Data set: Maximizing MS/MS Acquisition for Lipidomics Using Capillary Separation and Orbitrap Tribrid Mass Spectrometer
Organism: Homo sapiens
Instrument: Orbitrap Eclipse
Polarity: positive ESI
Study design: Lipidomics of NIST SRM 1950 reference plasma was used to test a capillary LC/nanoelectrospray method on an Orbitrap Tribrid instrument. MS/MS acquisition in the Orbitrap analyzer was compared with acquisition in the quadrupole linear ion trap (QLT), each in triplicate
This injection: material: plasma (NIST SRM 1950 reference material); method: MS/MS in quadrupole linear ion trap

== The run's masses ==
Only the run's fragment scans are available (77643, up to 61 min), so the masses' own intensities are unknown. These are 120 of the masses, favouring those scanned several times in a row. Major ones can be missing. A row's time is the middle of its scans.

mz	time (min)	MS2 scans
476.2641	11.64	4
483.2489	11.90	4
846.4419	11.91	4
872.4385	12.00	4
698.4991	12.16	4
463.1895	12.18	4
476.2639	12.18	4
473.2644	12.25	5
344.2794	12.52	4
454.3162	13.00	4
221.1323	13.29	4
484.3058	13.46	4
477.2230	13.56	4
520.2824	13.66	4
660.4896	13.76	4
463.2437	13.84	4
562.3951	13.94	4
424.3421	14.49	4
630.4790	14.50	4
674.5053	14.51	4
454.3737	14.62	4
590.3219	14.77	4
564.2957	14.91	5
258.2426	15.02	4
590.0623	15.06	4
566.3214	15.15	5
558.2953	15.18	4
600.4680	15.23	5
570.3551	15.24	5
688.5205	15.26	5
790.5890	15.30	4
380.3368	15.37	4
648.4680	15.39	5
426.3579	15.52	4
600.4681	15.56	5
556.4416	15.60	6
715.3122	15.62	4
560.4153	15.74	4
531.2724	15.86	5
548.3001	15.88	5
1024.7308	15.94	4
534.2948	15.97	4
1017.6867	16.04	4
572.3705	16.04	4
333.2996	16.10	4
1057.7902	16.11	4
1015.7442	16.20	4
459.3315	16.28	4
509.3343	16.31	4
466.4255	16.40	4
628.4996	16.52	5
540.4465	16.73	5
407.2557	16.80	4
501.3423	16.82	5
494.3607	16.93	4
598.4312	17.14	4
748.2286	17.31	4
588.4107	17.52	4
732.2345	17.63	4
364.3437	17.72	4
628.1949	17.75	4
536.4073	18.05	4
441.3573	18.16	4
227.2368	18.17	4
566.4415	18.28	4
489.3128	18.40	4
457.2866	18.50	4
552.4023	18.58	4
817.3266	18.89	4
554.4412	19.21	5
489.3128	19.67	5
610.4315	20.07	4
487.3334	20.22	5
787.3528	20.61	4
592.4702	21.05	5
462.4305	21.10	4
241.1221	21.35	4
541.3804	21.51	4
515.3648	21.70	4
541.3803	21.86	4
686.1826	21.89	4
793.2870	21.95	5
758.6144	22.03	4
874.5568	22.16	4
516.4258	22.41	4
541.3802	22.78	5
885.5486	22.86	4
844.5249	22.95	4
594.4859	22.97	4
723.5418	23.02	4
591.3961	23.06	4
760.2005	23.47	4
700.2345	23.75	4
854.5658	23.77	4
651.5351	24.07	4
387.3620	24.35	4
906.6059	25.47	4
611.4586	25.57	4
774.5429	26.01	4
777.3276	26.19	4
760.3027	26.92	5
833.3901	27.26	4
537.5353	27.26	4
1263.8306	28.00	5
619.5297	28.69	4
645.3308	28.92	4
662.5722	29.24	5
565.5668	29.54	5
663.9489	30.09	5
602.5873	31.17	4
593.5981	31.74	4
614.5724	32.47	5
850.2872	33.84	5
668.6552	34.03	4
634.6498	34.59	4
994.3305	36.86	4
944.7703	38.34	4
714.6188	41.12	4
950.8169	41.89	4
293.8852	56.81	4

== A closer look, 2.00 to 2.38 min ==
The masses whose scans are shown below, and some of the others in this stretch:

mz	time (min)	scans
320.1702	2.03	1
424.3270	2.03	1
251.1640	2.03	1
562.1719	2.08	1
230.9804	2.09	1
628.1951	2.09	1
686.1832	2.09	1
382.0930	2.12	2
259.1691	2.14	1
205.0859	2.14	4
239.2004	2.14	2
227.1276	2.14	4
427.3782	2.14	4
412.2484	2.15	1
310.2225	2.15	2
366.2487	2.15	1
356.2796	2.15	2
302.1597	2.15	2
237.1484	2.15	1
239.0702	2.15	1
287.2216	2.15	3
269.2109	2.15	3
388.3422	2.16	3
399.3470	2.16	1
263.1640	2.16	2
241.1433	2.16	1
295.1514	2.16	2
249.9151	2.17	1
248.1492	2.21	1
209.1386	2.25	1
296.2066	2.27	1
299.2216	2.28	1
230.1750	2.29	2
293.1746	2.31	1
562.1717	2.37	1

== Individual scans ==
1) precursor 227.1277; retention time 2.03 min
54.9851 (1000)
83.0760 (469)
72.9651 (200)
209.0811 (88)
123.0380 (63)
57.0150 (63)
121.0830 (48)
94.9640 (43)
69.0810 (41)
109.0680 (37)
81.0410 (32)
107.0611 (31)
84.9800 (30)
The ion is C12H19O4+. A better scan would help confirm this. Much of the strong signal is not assigned to this ion.

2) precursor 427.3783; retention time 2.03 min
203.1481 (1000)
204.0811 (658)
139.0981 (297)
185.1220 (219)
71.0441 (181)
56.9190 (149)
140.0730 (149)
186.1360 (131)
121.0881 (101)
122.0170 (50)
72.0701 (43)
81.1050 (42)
The ion is C26H51O4+. A better scan would help confirm this. Much of the strong signal is not assigned to this ion.

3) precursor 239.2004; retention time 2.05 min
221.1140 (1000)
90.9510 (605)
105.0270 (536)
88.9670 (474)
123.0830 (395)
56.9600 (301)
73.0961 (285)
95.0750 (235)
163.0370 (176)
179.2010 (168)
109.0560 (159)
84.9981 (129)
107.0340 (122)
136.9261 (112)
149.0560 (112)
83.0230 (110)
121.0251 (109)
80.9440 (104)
Ion formula probably C15H27O2+. Much of the strong signal is not assigned to this ion.

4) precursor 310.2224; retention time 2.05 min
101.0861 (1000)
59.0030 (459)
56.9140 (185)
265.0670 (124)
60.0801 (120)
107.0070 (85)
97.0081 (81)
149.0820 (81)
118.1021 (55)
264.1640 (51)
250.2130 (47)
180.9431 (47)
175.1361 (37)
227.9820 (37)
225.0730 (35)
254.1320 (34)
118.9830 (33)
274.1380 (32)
No formula scored well. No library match.

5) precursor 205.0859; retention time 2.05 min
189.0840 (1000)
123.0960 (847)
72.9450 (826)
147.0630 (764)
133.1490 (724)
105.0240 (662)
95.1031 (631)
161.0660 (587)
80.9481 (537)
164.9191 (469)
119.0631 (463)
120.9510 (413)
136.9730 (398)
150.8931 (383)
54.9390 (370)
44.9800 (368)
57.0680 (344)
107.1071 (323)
Ion formula probably C12H13O3+. Much of the strong signal is not assigned to this ion.

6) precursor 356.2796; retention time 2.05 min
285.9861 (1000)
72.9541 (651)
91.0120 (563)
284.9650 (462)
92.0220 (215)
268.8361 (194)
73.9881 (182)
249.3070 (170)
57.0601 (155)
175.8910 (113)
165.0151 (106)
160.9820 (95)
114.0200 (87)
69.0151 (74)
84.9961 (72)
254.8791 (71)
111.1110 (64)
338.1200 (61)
Ion formula probably C20H38NO4+. Much of the strong signal is not assigned to this ion.

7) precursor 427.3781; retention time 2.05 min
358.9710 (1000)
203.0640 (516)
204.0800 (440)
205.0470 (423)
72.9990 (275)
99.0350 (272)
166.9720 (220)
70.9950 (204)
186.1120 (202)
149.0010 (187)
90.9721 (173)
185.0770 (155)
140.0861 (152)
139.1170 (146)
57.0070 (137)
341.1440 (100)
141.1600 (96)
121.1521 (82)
The ion is C26H51O4+. A better scan would help confirm this. Much of the strong signal is not assigned to this ion.

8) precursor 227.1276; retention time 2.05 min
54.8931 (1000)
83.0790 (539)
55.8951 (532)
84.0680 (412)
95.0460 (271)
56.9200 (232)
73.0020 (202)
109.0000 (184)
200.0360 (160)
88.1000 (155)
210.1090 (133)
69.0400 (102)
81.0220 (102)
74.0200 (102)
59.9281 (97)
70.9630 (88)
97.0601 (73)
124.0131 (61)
The ion is C12H19O4+. A better scan would help confirm this. Much of the strong signal is not assigned to this ion.

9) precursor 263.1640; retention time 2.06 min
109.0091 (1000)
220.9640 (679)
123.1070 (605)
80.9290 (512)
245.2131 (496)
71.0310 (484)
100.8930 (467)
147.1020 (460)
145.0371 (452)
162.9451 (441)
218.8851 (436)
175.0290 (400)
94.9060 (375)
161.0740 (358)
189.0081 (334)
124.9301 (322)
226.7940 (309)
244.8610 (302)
Ion formula probably C16H23O3+. Much of the strong signal is not assigned to this ion.

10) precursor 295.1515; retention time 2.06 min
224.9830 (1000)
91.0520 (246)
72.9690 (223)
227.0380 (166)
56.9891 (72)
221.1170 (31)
Ion formula probably C14H24NaO5+. Another ion of the same compound would help confirm this. Much of the strong signal is not assigned to this ion.

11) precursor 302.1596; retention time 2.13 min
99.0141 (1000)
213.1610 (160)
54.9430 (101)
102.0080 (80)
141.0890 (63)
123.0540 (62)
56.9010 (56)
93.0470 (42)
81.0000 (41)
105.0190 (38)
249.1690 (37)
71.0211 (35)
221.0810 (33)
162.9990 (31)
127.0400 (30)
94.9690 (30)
The ion is C14H24NO6+. A better scan would help confirm this. Much of the strong signal is not assigned to this ion.

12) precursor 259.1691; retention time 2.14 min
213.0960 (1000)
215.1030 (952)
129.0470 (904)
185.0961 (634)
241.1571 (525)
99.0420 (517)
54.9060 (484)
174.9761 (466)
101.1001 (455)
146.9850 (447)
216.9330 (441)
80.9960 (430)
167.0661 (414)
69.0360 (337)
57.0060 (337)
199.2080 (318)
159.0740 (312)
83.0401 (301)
Ion formula probably C17H23O2+. Much of the strong signal is not assigned to this ion.

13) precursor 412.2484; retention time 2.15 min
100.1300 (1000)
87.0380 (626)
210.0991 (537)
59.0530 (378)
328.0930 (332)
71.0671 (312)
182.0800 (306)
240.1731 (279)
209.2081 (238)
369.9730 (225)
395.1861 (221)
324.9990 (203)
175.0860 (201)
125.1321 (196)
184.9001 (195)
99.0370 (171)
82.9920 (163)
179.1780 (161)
Ion formula probably C25H34NO4+. Much of the strong signal is not assigned to this ion.

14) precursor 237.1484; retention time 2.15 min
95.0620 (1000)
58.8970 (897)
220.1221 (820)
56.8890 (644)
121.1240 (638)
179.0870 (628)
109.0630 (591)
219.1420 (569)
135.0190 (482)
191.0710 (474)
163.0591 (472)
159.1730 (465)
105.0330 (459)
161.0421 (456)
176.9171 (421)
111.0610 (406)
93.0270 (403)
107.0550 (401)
Ion formula probably C14H21O3+. Much of the strong signal is not assigned to this ion.

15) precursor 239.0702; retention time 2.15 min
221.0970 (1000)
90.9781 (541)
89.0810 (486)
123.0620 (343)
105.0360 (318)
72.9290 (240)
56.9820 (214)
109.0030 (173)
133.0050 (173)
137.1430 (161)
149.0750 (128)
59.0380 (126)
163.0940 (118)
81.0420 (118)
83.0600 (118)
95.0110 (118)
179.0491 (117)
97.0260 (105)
Neutral losses: C2H4O2 to 179.0491. No formula scored well. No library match.

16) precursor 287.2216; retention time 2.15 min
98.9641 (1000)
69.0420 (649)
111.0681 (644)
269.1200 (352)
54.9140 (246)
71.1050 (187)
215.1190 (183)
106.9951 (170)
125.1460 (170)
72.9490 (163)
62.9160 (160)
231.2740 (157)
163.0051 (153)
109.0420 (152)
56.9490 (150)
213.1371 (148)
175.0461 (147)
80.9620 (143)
Ion formula probably C16H31O4+. Much of the strong signal is not assigned to this ion.

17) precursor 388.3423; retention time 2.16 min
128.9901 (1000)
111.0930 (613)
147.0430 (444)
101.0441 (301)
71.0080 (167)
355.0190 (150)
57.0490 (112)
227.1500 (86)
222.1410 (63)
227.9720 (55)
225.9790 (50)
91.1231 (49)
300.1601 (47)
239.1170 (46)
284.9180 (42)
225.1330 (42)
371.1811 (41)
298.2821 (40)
Ion formula probably C22H46NO4+. A better scan would help confirm this. Much of the strong signal is not assigned to this ion.

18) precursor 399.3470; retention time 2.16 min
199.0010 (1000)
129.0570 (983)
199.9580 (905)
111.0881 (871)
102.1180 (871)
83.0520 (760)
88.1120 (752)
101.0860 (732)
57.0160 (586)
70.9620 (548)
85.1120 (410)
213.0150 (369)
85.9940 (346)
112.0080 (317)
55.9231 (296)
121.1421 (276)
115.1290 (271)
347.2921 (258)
Ion formula probably C24H47O4+. Much of the strong signal is not assigned to this ion.

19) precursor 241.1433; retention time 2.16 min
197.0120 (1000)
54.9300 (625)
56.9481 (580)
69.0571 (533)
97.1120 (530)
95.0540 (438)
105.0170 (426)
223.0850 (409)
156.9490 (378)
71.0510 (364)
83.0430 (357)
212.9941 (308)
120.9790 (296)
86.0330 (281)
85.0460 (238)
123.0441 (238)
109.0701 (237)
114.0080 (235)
No formula scored well. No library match.

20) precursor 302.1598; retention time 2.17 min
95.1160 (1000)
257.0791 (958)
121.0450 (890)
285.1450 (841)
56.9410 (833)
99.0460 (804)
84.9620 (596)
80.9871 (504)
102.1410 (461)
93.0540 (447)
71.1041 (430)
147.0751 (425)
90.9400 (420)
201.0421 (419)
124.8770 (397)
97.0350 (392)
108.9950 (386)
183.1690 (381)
The ion is C14H24NO6+. A better scan would help confirm this. Much of the strong signal is not assigned to this ion.

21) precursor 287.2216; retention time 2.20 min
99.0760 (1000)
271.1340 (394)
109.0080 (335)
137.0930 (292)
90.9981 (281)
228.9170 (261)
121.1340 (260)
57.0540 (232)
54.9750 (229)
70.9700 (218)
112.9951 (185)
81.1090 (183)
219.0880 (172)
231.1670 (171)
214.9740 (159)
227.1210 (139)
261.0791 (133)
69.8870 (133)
Ion formula probably C16H31O4+. Much of the strong signal is not assigned to this ion.

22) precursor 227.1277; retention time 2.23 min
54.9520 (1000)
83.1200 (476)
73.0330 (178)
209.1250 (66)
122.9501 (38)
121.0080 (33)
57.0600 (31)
The ion is C12H19O4+. A better scan would help confirm this. Much of the strong signal is not assigned to this ion.

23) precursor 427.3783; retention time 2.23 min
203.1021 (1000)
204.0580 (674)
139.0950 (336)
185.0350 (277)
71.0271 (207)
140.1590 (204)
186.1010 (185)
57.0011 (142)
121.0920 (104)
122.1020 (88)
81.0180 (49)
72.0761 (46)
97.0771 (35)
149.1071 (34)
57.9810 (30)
The ion is C26H51O4+. A better scan would help confirm this. Much of the strong signal is not assigned to this ion.

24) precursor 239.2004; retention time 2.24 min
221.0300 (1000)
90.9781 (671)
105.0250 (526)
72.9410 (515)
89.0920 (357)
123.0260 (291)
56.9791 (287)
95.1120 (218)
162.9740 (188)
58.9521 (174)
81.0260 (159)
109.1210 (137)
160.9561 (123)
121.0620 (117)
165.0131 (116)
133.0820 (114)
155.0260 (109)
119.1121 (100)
Ion formula probably C15H27O2+. Much of the strong signal is not assigned to this ion.

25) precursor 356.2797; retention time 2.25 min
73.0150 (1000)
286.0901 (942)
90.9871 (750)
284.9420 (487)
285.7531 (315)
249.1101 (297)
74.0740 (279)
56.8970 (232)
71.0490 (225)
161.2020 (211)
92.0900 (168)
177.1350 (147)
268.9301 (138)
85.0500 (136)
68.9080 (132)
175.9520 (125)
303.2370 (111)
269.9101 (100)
Ion formula probably C20H38NO4+. Much of the strong signal is not assigned to this ion.

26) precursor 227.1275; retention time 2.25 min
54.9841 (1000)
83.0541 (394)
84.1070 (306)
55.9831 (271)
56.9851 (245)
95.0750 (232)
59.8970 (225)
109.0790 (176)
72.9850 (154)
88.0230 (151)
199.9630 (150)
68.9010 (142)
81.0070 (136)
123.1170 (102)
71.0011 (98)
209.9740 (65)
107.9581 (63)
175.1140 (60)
The ion is C12H19O4+. A better scan would help confirm this. Much of the strong signal is not assigned to this ion.

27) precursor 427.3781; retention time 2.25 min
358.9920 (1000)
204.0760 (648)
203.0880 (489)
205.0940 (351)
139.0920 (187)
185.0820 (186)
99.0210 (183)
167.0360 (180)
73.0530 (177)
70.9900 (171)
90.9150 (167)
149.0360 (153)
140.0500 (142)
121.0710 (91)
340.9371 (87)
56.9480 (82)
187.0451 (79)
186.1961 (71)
The ion is C26H51O4+. A better scan would help confirm this. Much of the strong signal is not assigned to this ion.

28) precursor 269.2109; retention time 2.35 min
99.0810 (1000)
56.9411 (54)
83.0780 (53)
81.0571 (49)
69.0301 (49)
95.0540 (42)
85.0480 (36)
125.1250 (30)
Ion formula probably C16H29O3+. Another ion of the same compound would help confirm this.
Annotated peaks: 99.0810 C6H11O+ (C10H18O2 lost)

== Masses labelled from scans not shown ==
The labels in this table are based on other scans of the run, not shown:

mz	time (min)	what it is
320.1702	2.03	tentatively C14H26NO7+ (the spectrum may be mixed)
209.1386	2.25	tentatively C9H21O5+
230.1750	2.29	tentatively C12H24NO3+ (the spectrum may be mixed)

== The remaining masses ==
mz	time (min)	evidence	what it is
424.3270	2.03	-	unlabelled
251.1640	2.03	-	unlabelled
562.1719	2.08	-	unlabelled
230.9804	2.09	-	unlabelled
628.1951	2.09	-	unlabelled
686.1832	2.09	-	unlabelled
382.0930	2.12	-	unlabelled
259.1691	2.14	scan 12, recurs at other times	tentatively C17H23O2+ (the spectrum may be mixed) (perhaps background, or a peak's tail)
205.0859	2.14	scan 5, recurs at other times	tentatively C12H13O3+ (the spectrum may be mixed) (perhaps background, or a peak's tail)
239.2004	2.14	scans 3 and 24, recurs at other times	tentatively C15H27O2+ (the spectrum may be mixed) (perhaps background, or a peak's tail)
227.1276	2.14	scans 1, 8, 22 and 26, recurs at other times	probably C12H19O4+ (the spectrum may be mixed) (perhaps background, or a peak's tail)
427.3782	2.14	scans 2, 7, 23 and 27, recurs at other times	probably C26H51O4+ (the spectrum may be mixed) (perhaps background, or a peak's tail)
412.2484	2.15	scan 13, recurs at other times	tentatively C25H34NO4+ (the spectrum may be mixed) (perhaps background, or a peak's tail)
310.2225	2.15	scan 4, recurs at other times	unlabelled (perhaps background, or a peak's tail)
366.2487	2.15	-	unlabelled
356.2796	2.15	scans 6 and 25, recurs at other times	tentatively C20H38NO4+ (the spectrum may be mixed) (perhaps background, or a peak's tail)
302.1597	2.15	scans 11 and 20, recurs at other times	probably C14H24NO6+ (the spectrum may be mixed) (perhaps background, or a peak's tail)
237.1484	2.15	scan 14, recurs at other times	tentatively C14H21O3+ (the spectrum may be mixed) (perhaps background, or a peak's tail)
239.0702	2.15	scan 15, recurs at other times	unlabelled (perhaps background, or a peak's tail)
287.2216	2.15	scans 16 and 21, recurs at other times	tentatively C16H31O4+ (the spectrum may be mixed) (perhaps background, or a peak's tail)
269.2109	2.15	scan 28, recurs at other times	tentatively C16H29O3+ (perhaps background, or a peak's tail)
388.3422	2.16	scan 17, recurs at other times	tentatively C22H46NO4+ (the spectrum may be mixed) (perhaps background, or a peak's tail)
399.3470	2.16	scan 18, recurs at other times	tentatively C24H47O4+ (the spectrum may be mixed) (perhaps background, or a peak's tail)
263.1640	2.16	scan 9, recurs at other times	tentatively C16H23O3+ (the spectrum may be mixed) (perhaps background, or a peak's tail)
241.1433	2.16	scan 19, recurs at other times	unlabelled (perhaps background, or a peak's tail)
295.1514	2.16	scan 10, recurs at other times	tentatively C14H24NaO5+ (the spectrum may be mixed) (perhaps background, or a peak's tail)
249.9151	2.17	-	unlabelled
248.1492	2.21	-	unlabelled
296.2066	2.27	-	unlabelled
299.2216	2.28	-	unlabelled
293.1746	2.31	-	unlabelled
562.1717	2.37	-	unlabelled